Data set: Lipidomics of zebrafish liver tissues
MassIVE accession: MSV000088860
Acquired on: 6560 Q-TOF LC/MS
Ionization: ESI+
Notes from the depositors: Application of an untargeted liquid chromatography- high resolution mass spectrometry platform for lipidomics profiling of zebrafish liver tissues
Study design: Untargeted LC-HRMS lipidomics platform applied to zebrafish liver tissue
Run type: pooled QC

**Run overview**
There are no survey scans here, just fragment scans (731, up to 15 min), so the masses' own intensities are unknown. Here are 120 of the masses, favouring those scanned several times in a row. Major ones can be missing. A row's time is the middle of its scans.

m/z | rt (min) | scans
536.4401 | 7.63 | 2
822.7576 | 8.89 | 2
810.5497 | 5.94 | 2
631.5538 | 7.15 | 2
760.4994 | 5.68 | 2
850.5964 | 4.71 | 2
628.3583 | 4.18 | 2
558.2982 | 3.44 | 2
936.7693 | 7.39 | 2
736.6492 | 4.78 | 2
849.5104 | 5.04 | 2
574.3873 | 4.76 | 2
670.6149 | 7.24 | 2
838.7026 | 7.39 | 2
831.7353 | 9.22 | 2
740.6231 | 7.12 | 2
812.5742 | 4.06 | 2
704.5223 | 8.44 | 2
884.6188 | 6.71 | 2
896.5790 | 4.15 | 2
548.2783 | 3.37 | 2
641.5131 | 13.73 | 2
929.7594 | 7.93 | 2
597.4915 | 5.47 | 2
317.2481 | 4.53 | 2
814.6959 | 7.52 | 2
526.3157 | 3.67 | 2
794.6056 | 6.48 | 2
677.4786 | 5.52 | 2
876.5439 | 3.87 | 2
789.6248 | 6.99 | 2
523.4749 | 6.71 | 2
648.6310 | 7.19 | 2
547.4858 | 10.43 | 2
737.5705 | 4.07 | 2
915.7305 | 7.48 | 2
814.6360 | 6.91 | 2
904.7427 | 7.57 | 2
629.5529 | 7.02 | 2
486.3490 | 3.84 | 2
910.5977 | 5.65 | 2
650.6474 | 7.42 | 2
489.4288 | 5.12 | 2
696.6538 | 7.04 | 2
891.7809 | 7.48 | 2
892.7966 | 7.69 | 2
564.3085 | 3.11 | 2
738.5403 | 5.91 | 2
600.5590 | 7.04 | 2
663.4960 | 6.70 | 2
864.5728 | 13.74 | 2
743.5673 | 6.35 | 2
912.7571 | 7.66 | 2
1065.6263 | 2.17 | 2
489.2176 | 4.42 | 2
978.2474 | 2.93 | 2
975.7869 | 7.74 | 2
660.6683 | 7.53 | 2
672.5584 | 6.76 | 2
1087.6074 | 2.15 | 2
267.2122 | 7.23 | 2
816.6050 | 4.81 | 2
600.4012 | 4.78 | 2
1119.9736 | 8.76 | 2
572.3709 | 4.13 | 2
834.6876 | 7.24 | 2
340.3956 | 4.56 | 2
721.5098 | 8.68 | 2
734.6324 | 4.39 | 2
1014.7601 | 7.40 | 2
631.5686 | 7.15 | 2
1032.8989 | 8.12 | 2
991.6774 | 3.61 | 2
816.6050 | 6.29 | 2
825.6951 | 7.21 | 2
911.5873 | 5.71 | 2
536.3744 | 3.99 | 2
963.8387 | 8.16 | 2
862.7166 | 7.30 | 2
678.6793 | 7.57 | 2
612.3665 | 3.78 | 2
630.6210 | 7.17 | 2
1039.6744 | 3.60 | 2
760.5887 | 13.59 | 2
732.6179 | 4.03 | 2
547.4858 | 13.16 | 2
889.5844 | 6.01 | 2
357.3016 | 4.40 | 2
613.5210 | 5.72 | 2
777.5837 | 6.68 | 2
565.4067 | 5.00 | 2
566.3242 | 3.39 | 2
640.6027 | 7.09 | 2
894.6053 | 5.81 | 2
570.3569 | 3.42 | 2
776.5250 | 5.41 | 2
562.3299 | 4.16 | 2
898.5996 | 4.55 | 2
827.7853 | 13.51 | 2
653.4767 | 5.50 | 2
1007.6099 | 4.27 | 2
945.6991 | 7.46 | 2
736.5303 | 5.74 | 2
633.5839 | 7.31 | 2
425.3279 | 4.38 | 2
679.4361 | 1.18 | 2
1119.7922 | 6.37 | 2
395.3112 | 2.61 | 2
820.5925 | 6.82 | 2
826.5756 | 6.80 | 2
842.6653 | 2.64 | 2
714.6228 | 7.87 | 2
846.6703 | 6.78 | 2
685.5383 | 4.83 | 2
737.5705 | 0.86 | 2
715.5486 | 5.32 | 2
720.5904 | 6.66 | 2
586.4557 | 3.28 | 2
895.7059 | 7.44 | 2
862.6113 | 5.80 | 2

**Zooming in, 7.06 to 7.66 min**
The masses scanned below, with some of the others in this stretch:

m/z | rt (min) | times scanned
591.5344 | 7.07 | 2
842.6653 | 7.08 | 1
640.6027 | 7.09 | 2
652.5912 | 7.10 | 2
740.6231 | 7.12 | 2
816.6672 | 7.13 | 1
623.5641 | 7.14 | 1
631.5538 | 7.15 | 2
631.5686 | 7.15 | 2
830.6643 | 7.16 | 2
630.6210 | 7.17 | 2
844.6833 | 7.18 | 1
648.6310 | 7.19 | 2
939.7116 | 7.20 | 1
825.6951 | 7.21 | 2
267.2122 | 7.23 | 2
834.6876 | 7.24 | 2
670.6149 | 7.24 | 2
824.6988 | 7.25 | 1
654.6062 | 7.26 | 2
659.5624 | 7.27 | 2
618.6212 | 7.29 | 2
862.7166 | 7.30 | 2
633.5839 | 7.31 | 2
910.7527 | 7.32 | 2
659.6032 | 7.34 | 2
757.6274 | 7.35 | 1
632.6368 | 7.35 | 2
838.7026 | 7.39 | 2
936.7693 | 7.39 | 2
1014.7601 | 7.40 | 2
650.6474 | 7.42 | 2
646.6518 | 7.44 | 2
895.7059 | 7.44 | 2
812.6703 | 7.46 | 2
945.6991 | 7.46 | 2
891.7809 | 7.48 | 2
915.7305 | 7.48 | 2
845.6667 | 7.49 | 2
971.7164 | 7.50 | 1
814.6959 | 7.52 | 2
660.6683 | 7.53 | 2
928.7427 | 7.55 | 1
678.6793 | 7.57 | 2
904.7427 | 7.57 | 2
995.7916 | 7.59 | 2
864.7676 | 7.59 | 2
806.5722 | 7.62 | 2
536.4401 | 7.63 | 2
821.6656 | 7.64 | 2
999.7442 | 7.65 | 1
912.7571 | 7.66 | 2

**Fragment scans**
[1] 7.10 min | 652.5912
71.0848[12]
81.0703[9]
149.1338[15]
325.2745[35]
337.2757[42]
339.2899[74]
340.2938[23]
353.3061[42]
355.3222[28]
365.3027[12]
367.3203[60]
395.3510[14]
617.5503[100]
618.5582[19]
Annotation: Composition C40H78NO5+; not identified further. Confidence 0.99. Class: Glycerolipids.

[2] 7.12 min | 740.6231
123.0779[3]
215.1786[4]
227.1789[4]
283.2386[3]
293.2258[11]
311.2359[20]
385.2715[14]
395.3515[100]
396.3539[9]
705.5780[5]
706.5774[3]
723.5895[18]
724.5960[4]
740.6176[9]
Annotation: Fragment formulas: 395.3515 C25H47O3+, 311.2359 C22H31O+. [M+NH4]+ of DG 22:1_22:6, C47H78O5 (rule-based lipid annotation).

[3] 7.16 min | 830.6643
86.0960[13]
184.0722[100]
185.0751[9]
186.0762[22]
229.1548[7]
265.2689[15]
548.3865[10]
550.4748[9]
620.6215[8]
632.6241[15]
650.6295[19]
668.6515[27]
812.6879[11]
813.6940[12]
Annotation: Fragments with one fitting formula: 86.0960 C5H12N+.

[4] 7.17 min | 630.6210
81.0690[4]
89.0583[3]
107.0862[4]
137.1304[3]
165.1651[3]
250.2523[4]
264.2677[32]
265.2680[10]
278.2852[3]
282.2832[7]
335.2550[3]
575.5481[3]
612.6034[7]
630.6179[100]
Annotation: Tentative composition C42H80NO2+. Confidence 0.88.

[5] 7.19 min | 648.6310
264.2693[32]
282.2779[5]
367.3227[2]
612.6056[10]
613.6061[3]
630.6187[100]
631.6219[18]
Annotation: Peaks explained: 630.6187 C42H80NO2+, 612.6056 C42H78NO+, 282.2779 C18H36NO+, 264.2693 C18H34N+. Cer 18:1;O2/24:1, C42H81NO3, [M+H]+; ceramide by its class-specific fragments. Double-bond positions are not determined.

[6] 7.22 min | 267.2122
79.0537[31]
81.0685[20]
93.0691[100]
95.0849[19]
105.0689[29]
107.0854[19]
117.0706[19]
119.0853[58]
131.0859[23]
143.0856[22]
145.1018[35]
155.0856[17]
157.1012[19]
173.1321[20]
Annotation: Composition C20H27+; not identified further. Confidence 1.00.

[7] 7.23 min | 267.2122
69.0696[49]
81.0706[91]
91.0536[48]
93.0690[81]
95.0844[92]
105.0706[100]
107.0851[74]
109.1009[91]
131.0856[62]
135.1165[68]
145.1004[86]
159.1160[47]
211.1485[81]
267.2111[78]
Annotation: Composition C20H27+; not identified further. Confidence 1.00.

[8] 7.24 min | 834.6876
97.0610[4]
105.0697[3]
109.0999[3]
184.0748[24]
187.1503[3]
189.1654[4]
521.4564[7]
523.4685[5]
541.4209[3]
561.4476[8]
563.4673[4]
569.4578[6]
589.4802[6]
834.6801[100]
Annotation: Fragments with one fitting formula: 105.0697 C8H9+.

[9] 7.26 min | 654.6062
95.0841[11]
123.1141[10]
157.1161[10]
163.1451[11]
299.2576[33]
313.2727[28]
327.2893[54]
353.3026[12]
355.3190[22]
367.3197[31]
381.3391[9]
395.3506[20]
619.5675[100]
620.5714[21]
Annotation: Assigned product ions: 619.5675 C40H75O4+, 327.2893 C20H39O3+. Lipid: DG 37:1 (C40H76O5, [M+NH4]+). Only the total of carbons and double bonds is known.

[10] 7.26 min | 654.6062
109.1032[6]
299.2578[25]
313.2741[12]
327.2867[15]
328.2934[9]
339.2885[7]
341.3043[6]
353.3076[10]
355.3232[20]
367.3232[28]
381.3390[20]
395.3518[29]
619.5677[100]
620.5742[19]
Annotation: Composition C40H80NO5+; not identified further. Confidence 0.98. Class: Glycerolipids.

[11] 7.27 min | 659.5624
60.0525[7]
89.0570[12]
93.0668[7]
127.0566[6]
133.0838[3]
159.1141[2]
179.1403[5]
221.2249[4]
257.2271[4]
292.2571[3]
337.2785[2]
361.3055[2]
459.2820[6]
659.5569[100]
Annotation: Comes out with scan 9, and together they fit one molecule, C40H76O5, as [M+NH4]+ there and [M+Na]+ here. That would make the ion C40H76NaO5+.

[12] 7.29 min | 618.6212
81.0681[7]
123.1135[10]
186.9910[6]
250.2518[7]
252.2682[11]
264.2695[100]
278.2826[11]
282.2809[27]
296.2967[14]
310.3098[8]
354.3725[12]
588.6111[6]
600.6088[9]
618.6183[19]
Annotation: The fragments point to ceramide: Cer 18:1;O2/23:0, C41H81NO3, [M+H-H2O]+. Double-bond positions are not determined.

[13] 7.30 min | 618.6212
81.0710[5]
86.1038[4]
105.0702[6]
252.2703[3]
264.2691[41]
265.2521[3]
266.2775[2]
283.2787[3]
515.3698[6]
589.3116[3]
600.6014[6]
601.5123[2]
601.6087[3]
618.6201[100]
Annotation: Level 3: Cer 18:1;O2/23:0 | C41H81NO3 | [M+H-H2O]+.

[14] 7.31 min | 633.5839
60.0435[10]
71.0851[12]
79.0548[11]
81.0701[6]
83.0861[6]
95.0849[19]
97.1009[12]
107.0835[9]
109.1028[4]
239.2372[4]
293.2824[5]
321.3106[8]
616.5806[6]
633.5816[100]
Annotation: Composition C41H77O4+; not identified further. Confidence 1.00.

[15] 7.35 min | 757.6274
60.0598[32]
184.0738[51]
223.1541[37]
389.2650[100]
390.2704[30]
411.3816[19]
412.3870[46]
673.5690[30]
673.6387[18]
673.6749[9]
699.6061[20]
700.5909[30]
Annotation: Lipid: SM 38:2;O2 (C43H85N2O6P, [M+H]+).

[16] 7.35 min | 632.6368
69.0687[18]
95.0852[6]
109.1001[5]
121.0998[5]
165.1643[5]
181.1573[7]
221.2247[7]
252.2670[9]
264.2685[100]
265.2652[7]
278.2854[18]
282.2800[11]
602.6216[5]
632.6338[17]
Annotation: Lipid: Cer 18:1;O2/24:0 (C42H83NO3, [M+H-H2O]+).

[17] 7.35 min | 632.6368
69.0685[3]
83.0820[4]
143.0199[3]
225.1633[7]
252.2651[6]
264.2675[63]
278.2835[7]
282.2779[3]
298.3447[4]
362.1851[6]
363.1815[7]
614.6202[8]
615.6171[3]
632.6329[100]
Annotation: Assigned product ions: 614.6202 C42H80NO+, 298.3447 C20H44N+, 278.2835 C19H36N+, 264.2675 C18H34N+. Tentative composition C42H82NO2+. Confidence 0.82. Class: Sphingolipids.

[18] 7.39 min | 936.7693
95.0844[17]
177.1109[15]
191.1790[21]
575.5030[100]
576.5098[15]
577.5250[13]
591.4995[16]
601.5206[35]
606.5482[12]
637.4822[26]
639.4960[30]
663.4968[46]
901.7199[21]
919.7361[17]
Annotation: Tentative composition C59H102NO7+.

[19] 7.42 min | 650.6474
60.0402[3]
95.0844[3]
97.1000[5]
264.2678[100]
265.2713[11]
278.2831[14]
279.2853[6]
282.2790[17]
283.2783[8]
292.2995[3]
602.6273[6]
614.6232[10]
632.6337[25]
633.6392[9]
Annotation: Appears at about the same time as scan 16, and together they fit one molecule, C42H83NO3, as [M+H-H2O]+ there and [M+H]+ here. ceramide; Cer 18:1;O2/24:0; C42H83NO3; [M+H]+.

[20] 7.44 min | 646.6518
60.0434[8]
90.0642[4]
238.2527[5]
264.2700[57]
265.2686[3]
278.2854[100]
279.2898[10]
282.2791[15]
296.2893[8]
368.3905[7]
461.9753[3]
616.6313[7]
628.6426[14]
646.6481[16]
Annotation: Level 3: Cer 43:1;O2 | C43H85NO3 | [M+H-H2O]+.

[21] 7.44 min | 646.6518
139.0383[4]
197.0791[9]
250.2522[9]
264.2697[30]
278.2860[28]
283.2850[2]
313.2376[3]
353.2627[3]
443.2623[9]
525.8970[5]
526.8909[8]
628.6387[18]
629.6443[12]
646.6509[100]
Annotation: [M+H-H2O]+ of Cer 43:1;O2, C43H85NO3 (rule-based lipid annotation). Only the total of carbons and double bonds is known.

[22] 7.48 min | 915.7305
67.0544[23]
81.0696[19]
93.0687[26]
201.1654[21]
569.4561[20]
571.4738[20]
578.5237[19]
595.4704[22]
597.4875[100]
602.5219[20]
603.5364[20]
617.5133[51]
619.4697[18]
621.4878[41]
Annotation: Tentative composition C59H96NO6+. What was isolated is the M+1 isotope of that ion. Confidence 0.77.

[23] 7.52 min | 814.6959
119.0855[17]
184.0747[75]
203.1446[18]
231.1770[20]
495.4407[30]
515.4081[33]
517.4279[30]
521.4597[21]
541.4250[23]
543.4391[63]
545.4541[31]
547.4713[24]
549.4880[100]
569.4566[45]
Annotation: Level 4: C51H92NO6+.

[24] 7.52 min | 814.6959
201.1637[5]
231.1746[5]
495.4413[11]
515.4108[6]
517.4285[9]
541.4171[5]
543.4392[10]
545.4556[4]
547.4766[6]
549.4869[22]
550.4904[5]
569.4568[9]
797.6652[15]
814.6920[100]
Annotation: Assigned ions: 797.6652 C51H89O6+, 549.4869 C35H65O4+, 495.4413 C31H59O4+. Composition C51H92NO6+; not identified further. Confidence 0.91.

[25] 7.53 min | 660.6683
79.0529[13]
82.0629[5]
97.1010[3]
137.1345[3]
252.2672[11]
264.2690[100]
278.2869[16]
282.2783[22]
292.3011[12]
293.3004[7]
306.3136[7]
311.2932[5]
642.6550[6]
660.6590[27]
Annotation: Assigned ions: 292.3011 C20H38N+, 282.2783 C18H36NO+, 264.2690 C18H34N+, 252.2672 C17H34N+. Composition C44H86NO2+; not identified further. Confidence 1.00.

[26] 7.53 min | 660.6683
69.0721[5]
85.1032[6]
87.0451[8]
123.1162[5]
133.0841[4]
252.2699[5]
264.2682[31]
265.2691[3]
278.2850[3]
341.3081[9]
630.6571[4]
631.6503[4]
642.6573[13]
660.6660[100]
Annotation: Tentative composition C44H86NO2+. Confidence 0.78.

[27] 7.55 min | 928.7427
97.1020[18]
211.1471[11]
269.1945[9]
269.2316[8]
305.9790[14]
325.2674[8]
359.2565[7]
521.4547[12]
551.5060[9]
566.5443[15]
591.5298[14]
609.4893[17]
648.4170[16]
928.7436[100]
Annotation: Tentative composition C60H98NO6+. Confidence 0.65.

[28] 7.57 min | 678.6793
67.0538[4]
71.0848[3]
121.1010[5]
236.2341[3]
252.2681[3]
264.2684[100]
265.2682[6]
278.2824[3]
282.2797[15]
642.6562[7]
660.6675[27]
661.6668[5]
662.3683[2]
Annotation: Fragments are those of a ceramide. Mass fits Cer 18:1;O2/26:0, C44H87NO3, as [M+H]+.

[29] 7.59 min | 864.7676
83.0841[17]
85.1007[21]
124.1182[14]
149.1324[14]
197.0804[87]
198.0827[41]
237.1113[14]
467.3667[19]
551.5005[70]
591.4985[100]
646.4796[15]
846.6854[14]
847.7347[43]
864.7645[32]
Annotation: Tentative composition C53H102NO7+.

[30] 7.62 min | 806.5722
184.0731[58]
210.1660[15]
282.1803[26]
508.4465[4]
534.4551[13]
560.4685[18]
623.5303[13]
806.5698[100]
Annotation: Lipid: PC 38:6 (C46H80NO8P, [M+H]+).

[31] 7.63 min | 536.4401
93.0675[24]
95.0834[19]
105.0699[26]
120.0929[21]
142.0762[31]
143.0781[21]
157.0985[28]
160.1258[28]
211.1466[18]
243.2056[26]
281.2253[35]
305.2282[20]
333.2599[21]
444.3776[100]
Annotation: Fragments with one fitting formula: 105.0699 C8H9+.

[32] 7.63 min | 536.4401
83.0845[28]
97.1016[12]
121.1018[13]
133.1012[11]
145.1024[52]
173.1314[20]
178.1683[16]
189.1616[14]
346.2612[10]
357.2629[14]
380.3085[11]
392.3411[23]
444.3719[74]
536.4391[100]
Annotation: Fragments with one fitting formula: 133.1012 C10H13+, 121.1018 C9H13+, 97.1016 C7H13+, 83.0845 C6H11+.

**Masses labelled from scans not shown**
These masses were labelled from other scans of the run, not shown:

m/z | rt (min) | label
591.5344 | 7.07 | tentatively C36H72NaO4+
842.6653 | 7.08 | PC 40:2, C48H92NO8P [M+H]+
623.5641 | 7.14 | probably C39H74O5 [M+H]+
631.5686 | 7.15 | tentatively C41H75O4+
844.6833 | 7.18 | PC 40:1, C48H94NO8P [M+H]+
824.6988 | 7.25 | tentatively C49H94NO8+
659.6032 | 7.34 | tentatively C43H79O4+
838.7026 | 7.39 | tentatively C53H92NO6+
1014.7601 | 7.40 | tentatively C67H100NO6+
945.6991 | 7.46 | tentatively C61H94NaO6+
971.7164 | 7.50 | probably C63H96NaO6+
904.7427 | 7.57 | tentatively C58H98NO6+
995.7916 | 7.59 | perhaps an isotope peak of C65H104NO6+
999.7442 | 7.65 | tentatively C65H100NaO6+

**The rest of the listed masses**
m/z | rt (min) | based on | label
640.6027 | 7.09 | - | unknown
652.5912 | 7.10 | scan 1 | C40H78NO5+
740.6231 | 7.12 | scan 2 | DG 22:1_22:6, C47H78O5 [M+NH4]+
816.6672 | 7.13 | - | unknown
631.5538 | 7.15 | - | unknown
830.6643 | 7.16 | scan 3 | unknown
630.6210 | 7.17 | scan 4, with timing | probably [M+H-H2O]+ of the molecule that gives 648.6310 (Cer 18:1;O2/24:1)
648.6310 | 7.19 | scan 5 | Cer 18:1;O2/24:1, C42H81NO3 [M+H]+
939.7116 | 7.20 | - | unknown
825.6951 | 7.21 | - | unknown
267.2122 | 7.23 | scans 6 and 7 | C20H27+
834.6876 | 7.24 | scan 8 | unknown
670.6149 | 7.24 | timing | probably [M+Na]+ of the molecule that gives 648.6310 (Cer 18:1;O2/24:1)
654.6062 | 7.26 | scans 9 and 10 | DG 37:1, C40H76O5 [M+NH4]+
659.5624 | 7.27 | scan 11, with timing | probably [M+Na]+ of the molecule that gives 654.6062 (DG 37:1)
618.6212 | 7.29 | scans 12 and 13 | Cer 18:1;O2/23:0, C41H81NO3 [M+H-H2O]+
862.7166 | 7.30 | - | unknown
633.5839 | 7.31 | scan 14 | C41H77O4+
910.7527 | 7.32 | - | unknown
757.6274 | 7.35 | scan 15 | SM 38:2;O2, C43H85N2O6P [M+H]+
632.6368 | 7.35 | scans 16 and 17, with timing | probably [M+H-H2O]+ of the molecule that gives 650.6474 (Cer 18:1;O2/24:0)
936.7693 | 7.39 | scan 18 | tentatively C59H102NO7+
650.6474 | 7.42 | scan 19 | Cer 18:1;O2/24:0, C42H83NO3 [M+H]+
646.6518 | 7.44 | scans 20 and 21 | Cer 43:1;O2, C43H85NO3 [M+H-H2O]+
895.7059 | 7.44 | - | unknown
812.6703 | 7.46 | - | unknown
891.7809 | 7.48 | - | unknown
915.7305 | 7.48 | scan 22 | perhaps an isotope peak of C59H96NO6+
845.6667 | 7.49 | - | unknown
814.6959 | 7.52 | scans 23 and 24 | C51H92NO6+
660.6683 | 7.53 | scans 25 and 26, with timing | probably [M+H-H2O]+ of the molecule that gives 678.6793 (Cer 18:1;O2/26:0)
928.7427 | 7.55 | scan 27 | tentatively C60H98NO6+
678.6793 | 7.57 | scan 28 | Cer 18:1;O2/26:0, C44H87NO3 [M+H]+
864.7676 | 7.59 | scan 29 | tentatively C53H102NO7+
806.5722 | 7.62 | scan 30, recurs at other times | PC 38:6, C46H80NO8P [M+H]+ (perhaps background, or a peak's tail)
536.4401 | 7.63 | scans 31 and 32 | unknown
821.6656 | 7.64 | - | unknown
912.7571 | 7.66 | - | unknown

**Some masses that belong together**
- At 7.19 min, 3 masses probably come from one molecule, Cer 18:1;O2/24:1 (C42H81NO3): 648.6310 [M+H]+, 670.6149 [M+Na]+ and 630.6210 [M+H-H2O]+.
- At 7.26 min, 2 masses probably come from one molecule, DG 37:1 (C40H76O5): 654.6062 [M+NH4]+ and 659.5624 [M+Na]+.
- At 7.42 min, 2 masses probably come from one molecule, Cer 18:1;O2/24:0 (C42H83NO3): 650.6474 [M+H]+ and 632.6368 [M+H-H2O]+.
- At 7.57 min, 2 masses probably come from one molecule, Cer 18:1;O2/26:0 (C44H87NO3): 678.6793 [M+H]+ and 660.6683 [M+H-H2O]+.